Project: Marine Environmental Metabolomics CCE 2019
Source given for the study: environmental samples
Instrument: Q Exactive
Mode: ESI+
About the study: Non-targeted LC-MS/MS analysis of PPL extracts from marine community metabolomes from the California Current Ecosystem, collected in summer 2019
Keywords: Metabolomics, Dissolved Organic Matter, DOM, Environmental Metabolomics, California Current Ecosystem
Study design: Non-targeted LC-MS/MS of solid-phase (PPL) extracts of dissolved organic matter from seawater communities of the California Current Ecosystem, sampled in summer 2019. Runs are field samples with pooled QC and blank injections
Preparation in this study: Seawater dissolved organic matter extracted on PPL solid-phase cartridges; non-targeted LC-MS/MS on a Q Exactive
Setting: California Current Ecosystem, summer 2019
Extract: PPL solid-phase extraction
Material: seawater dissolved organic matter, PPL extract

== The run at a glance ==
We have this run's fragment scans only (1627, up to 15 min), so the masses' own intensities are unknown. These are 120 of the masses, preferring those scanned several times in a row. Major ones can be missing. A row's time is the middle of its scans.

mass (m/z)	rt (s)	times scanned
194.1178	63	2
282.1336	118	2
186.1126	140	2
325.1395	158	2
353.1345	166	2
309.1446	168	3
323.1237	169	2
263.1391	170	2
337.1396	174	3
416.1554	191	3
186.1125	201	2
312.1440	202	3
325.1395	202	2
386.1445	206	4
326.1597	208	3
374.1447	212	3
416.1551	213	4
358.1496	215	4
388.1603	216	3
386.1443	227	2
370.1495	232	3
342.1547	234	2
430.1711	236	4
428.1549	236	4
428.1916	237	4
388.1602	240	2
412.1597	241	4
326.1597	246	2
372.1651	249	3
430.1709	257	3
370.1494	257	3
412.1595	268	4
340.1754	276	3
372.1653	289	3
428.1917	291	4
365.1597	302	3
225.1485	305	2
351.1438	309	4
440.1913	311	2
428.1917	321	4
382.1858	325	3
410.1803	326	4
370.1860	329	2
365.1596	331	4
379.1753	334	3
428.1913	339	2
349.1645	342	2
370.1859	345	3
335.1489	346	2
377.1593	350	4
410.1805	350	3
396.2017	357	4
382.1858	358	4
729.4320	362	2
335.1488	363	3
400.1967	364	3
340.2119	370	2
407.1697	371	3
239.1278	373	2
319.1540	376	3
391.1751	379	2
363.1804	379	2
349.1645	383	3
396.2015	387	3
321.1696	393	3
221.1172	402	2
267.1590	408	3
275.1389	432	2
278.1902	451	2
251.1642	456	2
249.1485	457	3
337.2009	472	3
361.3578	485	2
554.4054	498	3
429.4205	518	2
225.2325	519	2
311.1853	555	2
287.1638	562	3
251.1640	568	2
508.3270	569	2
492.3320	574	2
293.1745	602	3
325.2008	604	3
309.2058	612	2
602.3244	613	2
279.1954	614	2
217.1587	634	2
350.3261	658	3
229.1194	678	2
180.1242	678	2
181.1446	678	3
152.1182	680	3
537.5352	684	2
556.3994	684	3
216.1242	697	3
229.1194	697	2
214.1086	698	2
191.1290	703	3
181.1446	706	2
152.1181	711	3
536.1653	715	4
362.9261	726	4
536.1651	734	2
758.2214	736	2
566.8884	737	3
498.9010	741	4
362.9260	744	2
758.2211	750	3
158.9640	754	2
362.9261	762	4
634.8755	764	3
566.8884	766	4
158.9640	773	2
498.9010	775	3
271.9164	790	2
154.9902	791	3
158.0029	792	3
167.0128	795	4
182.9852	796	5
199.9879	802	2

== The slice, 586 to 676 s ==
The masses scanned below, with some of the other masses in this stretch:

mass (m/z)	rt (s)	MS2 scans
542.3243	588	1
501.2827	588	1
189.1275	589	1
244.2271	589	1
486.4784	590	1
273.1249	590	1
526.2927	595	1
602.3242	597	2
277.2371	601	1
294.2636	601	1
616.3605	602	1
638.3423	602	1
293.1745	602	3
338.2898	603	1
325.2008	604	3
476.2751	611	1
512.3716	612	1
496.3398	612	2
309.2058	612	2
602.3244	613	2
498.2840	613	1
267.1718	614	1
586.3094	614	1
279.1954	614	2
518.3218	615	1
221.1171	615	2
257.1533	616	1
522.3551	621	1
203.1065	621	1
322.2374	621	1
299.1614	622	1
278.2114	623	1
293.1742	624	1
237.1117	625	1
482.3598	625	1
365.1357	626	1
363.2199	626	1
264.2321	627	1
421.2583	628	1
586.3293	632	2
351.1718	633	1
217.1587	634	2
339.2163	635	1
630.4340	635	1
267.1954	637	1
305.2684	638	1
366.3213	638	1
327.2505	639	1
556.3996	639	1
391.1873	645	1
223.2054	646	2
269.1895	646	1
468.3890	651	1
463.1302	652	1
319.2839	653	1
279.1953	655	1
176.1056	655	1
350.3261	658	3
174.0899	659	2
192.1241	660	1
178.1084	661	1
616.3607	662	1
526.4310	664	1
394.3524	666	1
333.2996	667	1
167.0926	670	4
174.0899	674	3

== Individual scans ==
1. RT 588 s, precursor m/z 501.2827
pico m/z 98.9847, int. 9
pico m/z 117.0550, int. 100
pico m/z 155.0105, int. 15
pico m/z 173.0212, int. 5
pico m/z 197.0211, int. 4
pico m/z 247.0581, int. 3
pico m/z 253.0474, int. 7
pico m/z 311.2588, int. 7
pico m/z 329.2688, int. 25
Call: Tentatively the lipid LPG 16:0;O (C22H45O10P, [M+H]+).

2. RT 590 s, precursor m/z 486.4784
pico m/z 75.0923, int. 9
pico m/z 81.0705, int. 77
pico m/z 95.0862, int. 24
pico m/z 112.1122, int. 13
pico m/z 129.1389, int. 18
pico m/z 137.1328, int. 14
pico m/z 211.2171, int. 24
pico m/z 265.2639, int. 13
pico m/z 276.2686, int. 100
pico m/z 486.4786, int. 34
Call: Assigned product ions: 276.2686 C19H34N+, 211.2171 C13H27N2+, 137.1328 C10H17+, 129.1389 C7H17N2+, 95.0862 C7H11+, 81.0705 C6H9+. C32H60N3+; most likely C32H59N3 as [M+H]+. No structure assigned.
Possible structures for C32H59N3 [M+H]+ (probability):
- CC(C)=CCCC(C)=CCCC(C)=CCNCCCCNCCCNCC=C(C)CCC=C(C)C (in silico), p=0.07
- CC(C)=CCCC(C)=CCCC(C)=CCNCCCCN(CC=C(C)CCC=C(C)C)CCCN (in silico), p=0.03
- other, p=0.90

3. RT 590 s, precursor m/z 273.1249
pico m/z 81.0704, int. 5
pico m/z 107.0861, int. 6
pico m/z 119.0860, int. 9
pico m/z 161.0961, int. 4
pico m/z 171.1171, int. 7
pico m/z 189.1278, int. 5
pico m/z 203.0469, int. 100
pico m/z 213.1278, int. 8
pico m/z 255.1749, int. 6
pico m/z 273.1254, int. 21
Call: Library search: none. Formula candidates: C13H22O4P+, score 0.08. Fragments with one fitting formula: 171.1171 C13H15+, 119.0860 C9H11+, 107.0861 C8H11+.

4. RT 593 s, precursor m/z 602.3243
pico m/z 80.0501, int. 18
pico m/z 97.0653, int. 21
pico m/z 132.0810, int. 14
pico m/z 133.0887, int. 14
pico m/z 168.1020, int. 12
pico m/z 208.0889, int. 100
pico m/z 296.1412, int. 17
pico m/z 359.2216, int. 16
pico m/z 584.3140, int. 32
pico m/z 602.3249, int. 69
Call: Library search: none. Formula candidates: C35H44N3O6+, score 0.08. Fragments with one fitting formula: 132.0810 C9H10N+, 97.0653 C6H9O+, 80.0501 C5H6N+.

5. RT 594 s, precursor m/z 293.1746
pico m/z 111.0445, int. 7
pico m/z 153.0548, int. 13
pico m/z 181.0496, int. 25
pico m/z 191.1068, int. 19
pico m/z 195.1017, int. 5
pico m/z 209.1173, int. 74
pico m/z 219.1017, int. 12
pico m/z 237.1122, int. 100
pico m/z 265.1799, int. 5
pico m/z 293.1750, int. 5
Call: Assigned ions: 237.1122 C13H17O4+, 209.1173 C12H17O3+, 181.0496 C9H9O4+. C17H25O4+; most likely C17H24O4 as [M+H]+. No structure assigned.

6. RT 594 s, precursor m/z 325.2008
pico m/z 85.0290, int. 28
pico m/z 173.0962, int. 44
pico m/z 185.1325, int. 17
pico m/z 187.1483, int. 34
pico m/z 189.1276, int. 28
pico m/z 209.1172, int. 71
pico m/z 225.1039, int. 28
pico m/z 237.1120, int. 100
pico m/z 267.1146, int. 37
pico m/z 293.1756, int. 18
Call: C18H29O5+; most likely C18H28O5 as [M+H]+. No structure assigned.

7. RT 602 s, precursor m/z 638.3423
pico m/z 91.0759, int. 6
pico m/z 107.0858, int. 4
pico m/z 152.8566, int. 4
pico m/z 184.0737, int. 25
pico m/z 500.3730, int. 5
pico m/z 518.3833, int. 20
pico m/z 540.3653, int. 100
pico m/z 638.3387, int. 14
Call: Assigned ions: 518.3833 C29H53NNaO5+, 91.0759 C4H11O2+. C31H54NNaO9P+; most likely C31H54NO9P as [M+Na]+. No structure assigned.

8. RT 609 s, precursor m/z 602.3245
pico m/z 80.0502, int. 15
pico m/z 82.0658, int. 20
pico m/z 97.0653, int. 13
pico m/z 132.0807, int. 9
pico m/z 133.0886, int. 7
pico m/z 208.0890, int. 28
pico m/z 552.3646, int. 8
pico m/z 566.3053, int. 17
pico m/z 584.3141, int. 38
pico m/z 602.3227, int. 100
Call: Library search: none. Formula candidates: C33H49NO7P+, score 0.78. Under C33H49NO7P+: assigned product ions: 584.3141 C33H47NO6P+, 82.0658 C5H8N+. Losses from the precursor: 2 H2O to 566.3053.

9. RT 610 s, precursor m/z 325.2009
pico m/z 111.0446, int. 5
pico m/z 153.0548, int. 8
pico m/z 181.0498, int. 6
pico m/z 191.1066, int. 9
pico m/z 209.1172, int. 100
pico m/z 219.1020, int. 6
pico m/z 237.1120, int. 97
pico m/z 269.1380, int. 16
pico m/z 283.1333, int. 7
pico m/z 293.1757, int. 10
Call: Assigned product ions: 293.1757 C17H25O4+, 237.1120 C13H17O4+, 209.1172 C12H17O3+, 191.1066 C12H15O2+. C18H29O5+; most likely C18H28O5 as [M+H]+. No structure assigned.

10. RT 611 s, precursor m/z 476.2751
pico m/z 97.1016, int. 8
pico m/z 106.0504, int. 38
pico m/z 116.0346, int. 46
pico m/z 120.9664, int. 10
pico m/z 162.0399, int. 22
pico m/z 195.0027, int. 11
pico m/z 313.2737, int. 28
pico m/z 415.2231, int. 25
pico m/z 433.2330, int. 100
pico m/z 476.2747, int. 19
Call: Fragments: 433.2330 C19H39NaO7P+, 415.2231 C19H37NaO6P+, 313.2737 C19H37O3+, 195.0027 C3H9NaO6P+, 116.0346 C4H6NO3+, 106.0504 C3H8NO3+. Tentatively the lipid LPE 16:0 (C21H44NO7P, [M+Na]+).

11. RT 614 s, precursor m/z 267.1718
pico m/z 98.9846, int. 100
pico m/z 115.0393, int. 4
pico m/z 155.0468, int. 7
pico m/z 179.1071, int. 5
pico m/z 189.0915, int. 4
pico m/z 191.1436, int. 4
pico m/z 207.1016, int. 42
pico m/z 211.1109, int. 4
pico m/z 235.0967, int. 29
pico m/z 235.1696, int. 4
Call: Fragments: 211.1109 C8H20O4P+, 155.0468 C4H12O4P+, 98.9846 H4O4P+. Tentatively Tributyl phosphate, CCCCOP(=O)(OCCCC)OCCCC (C12H27O4P, [M+H]+). Class: Organic phosphoric acids and derivatives.
Possible structures for C12H27O4P [M+H]+ (probability):
- Tributyl phosphate, CCCCOP(=O)(OCCCC)OCCCC, p=0.62
- Triisobutyl phosphate, CC(C)COP(=O)(OCC(C)C)OCC(C)C, p=0.08
- other, p=0.30

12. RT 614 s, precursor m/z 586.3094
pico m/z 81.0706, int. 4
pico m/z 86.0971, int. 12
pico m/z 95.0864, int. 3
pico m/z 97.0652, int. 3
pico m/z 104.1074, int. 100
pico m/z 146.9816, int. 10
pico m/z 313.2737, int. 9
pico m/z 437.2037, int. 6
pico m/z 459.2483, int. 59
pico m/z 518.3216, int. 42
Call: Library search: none. No formula scored well. Fragments with one fitting formula: 104.1074 C5H14NO+, 86.0971 C5H12N+.

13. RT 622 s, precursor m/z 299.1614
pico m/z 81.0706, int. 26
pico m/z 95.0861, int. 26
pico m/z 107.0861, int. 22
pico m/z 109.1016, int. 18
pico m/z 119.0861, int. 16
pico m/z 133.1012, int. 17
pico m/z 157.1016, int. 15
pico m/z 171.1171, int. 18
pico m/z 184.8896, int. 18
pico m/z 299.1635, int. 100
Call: Tentative composition C17H24NaO3+. This scan alone may not settle the call.

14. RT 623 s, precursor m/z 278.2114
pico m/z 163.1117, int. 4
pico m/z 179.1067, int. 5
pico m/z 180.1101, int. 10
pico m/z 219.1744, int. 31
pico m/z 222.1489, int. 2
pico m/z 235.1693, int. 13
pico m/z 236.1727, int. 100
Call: Peaks explained: 235.1693 C15H23O2+, 219.1744 C15H23O+, 179.1067 C11H15O2+, 163.1117 C11H15O+. Tentative composition C17H28NO2+.

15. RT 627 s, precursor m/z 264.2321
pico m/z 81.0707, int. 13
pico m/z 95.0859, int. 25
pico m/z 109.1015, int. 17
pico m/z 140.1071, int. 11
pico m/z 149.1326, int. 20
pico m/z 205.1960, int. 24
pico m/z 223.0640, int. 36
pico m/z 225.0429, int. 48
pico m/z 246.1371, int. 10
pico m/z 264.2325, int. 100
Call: Likely siloxane background ion.

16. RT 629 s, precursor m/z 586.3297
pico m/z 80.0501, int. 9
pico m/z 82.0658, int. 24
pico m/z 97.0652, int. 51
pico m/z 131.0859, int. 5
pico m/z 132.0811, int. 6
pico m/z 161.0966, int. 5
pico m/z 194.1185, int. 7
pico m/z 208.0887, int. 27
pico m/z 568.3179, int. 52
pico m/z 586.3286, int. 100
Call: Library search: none. Formula candidates: C35H44N3O5+, score 0.10. Fragments with one fitting formula: 132.0811 C9H10N+, 131.0859 C10H11+, 97.0652 C6H9O+, 82.0658 C5H8N+, 80.0501 C5H6N+.

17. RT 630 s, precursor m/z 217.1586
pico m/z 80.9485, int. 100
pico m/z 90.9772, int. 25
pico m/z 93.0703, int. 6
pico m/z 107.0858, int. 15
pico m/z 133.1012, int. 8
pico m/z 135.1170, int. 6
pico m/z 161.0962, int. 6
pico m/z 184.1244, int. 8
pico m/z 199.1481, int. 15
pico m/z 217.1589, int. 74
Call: Assigned product ions: 199.1481 C15H19+, 161.0962 C11H13O+, 135.1170 C10H15+, 133.1012 C10H13+, 107.0858 C8H11+, 93.0703 C7H9+. Composition C15H21O+; not identified further. Some main peaks are unassigned, so the spectrum may be mixed.

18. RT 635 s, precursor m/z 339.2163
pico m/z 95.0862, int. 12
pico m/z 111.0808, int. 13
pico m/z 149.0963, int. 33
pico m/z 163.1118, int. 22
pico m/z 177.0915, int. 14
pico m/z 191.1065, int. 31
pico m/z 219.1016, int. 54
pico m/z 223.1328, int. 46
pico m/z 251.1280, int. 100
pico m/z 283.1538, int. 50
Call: Assigned ions: 251.1280 C14H19O4+, 223.1328 C13H19O3+, 149.0963 C10H13O+. C19H31O5+; most likely C19H30O5 as [M+H]+. No structure assigned.

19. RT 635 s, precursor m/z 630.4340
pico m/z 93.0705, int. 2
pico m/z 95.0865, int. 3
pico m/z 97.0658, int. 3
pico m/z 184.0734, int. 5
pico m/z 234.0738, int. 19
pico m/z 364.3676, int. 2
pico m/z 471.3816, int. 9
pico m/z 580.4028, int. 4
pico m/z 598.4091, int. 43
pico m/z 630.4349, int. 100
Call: Peaks explained: 598.4091 C34H57NNaO6+, 471.3816 C29H52NaO3+, 234.0738 C10H13NNaO4+. Tentative composition C35H61NNaO7+.

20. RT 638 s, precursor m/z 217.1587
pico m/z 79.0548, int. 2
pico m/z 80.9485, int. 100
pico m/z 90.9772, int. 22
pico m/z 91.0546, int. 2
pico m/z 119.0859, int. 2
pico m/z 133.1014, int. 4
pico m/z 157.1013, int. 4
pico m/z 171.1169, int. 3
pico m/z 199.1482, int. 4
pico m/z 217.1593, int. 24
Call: Fragment formulas: 199.1482 C15H19+, 133.1014 C10H13+. Composition C15H21O+; not identified further. Some main peaks are unassigned, so the spectrum may be mixed.

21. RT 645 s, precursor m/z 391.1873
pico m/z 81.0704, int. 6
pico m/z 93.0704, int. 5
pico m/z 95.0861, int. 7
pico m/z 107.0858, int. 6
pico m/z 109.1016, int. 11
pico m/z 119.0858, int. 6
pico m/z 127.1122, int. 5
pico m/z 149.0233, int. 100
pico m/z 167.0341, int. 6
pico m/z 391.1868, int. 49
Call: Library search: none. Formula candidates: C18H32O7P+, score 0.13. Fragments with one fitting formula: 119.0858 C9H11+, 109.1016 C8H13+, 107.0858 C8H11+, 95.0861 C7H11+, 81.0704 C6H9+.

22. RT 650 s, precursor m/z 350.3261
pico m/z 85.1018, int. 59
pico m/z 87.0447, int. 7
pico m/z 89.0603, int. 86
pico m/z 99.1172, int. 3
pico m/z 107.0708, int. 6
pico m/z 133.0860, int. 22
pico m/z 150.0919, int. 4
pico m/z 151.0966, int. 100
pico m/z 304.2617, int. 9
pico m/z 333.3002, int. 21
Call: [M+NH4]+ of C19H40O4; a weak lead is 2-[2-(2-tridecoxyethoxy)ethoxy]ethanol, CCCCCCCCCCCCCOCCOCCOCCO or something close to it. Class: Organooxygen compounds.

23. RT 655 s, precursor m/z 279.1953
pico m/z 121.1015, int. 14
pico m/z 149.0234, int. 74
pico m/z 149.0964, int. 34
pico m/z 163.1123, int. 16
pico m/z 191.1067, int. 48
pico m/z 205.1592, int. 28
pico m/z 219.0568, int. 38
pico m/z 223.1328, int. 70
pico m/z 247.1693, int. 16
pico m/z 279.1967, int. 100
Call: Assigned ions: 223.1328 C13H19O3+, 191.1067 C12H15O2+. C17H27O3+; most likely C17H26O3 as [M+H]+. No structure assigned.

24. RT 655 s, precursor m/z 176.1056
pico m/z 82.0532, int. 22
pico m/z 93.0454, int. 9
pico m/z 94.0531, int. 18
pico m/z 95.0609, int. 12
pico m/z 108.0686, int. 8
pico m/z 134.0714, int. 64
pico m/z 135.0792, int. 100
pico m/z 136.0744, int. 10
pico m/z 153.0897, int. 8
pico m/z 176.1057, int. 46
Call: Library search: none. No formula scored well. Fragments with one fitting formula: 134.0714 C7H8N3+.

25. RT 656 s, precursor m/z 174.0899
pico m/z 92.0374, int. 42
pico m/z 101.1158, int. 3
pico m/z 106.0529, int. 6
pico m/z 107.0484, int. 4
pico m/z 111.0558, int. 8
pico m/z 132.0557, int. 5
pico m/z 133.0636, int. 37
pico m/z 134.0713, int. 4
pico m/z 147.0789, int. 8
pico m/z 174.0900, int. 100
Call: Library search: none. No formula scored well. Losses from the precursor: HCN to 147.0789. Fragments with one fitting formula: 134.0713 C7H8N3+, 132.0557 C7H6N3+.

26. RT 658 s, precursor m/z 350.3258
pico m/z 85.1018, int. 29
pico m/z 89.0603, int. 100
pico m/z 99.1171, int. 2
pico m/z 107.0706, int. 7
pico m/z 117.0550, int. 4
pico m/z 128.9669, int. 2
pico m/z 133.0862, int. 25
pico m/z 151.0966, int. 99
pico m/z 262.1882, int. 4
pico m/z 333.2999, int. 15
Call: Assigned product ions: 151.0966 C6H15O4+, 85.1018 C6H13+. [M+NH4]+ of C19H40O4; a weak lead is 2-[2-(2-tridecoxyethoxy)ethoxy]ethanol, CCCCCCCCCCCCCOCCOCCOCCO or something close to it. Class: Organooxygen compounds.

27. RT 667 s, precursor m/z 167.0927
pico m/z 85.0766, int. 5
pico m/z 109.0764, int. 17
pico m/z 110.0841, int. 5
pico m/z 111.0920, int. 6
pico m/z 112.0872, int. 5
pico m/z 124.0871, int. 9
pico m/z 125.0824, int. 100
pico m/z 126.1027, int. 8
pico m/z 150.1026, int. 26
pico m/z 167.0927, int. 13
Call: Assigned product ions: 125.0824 C5H9N4+, 109.0764 C6H9N2+. C7H11N4O+; most likely C7H10N4O as [M+H]+. No structure assigned. Class: Organonitrogen compounds.
Possible structures for C7H10N4O [M+H]+ (probability):
- CC(=O)Nc1nc(C)nc(C)n1 (in silico), p=0.09
- CC(=O)Nc1nnc(C)c(C)n1 (in silico), p=0.05
- N-(4-amino-2-methylpyrimidin-5-yl)acetamide, CC(=O)Nc1cnc(C)nc1N, p=0.04
- other, p=0.82

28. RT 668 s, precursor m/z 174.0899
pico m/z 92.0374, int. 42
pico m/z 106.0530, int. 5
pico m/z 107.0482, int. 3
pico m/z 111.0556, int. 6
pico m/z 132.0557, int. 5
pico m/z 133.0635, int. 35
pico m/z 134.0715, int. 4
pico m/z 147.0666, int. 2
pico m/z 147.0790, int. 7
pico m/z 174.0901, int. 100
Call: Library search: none. No formula scored well. Losses from the precursor: HCN to 147.0790. Fragments with one fitting formula: 134.0715 C7H8N3+, 132.0557 C7H6N3+.

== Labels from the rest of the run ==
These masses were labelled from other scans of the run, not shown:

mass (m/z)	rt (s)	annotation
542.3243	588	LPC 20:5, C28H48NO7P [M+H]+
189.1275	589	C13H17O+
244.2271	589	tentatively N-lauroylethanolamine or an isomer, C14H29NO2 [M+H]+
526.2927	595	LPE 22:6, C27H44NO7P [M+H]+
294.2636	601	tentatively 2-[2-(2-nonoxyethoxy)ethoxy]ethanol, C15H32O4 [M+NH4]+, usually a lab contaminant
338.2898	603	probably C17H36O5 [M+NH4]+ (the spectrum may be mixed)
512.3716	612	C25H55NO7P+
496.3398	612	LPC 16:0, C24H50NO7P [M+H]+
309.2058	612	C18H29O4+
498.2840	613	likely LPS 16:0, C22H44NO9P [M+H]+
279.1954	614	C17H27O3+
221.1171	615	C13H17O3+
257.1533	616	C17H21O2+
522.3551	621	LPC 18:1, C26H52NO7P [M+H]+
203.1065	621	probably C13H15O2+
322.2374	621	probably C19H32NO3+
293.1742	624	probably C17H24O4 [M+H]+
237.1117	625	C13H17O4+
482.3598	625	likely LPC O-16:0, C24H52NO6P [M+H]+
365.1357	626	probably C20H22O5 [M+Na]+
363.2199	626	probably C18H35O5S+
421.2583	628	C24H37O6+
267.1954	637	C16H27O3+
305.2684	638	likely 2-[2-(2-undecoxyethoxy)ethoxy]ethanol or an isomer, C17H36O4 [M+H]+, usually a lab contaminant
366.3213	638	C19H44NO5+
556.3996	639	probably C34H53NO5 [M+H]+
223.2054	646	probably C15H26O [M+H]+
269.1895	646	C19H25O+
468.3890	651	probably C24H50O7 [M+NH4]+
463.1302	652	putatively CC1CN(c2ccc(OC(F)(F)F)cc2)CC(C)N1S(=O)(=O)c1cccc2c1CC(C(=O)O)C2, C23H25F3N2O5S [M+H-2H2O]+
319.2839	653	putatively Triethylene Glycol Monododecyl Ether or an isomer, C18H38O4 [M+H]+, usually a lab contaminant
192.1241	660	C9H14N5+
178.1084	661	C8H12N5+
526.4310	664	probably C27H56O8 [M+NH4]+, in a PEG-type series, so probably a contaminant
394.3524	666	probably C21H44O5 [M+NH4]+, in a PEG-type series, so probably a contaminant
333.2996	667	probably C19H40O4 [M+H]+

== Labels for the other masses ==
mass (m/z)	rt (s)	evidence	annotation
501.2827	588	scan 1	tentatively LPG 16:0;O, C22H45O10P [M+H]+
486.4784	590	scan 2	probably C32H59N3 [M+H]+
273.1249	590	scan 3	unassigned
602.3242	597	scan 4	unassigned
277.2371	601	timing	probably [M+H]+ of the molecule that gives 294.2636 (tentatively 2-[2-(2-nonoxyethoxy)ethoxy]ethanol), usually a lab contaminant
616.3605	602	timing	probably [M+H]+ of the molecule that gives 638.3423 (C31H54NO9P)
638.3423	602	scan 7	probably C31H54NO9P [M+Na]+
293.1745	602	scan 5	probably C17H24O4 [M+H]+
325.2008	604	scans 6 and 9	probably C18H28O5 [M+H]+
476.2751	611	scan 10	tentatively LPE 16:0, C21H44NO7P [M+Na]+
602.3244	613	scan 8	unassigned
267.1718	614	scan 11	tentatively Tributyl phosphate, C12H27O4P [M+H]+, usually a lab contaminant
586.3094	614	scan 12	unassigned
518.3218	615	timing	probably [M+Na]+ of the molecule that gives 496.3398 (LPC 16:0)
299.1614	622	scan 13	tentatively C17H24NaO3+
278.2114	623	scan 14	tentatively C17H28NO2+
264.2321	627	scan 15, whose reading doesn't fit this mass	unassigned
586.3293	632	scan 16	unassigned
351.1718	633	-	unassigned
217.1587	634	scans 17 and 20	probably C15H21O+ (the spectrum may be mixed)
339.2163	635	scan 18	probably C19H30O5 [M+H]+
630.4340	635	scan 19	tentatively C35H61NNaO7+
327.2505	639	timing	probably [M+Na]+ of the molecule that gives 305.2684 (likely 2-[2-(2-undecoxyethoxy)ethoxy]ethanol or an isomer), usually a lab contaminant
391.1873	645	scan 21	unassigned
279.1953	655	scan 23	probably C17H26O3 [M+H]+
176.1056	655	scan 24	unassigned
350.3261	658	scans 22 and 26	tentatively 2-[2-(2-tridecoxyethoxy)ethoxy]ethanol or an isomer, C19H40O4 [M+NH4]+, usually a lab contaminant
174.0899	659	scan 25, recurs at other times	unassigned (perhaps background, or a peak's tail)
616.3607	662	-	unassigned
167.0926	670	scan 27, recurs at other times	probably C7H10N4O [M+H]+ (perhaps background, or a peak's tail)
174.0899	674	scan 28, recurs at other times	unassigned (perhaps background, or a peak's tail)

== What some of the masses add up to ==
- At 601 s, 2 masses probably come from one molecule, tentatively 2-[2-(2-nonoxyethoxy)ethoxy]ethanol (C15H32O4), usually a lab contaminant: 294.2636 [M+NH4]+ and 277.2371 [M+H]+.
- At 602 s, 2 masses probably come from one molecule, C31H54NO9P: 638.3423 [M+Na]+ and 616.3605 [M+H]+.
- At 612 s, 2 masses probably come from one molecule, LPC 16:0 (C24H50NO7P): 496.3398 [M+H]+ and 518.3218 [M+Na]+.
- At 638 s, 2 masses probably come from one molecule, likely 2-[2-(2-undecoxyethoxy)ethoxy]ethanol or an isomer (C17H36O4), usually a lab contaminant: 305.2684 [M+H]+ and 327.2505 [M+Na]+.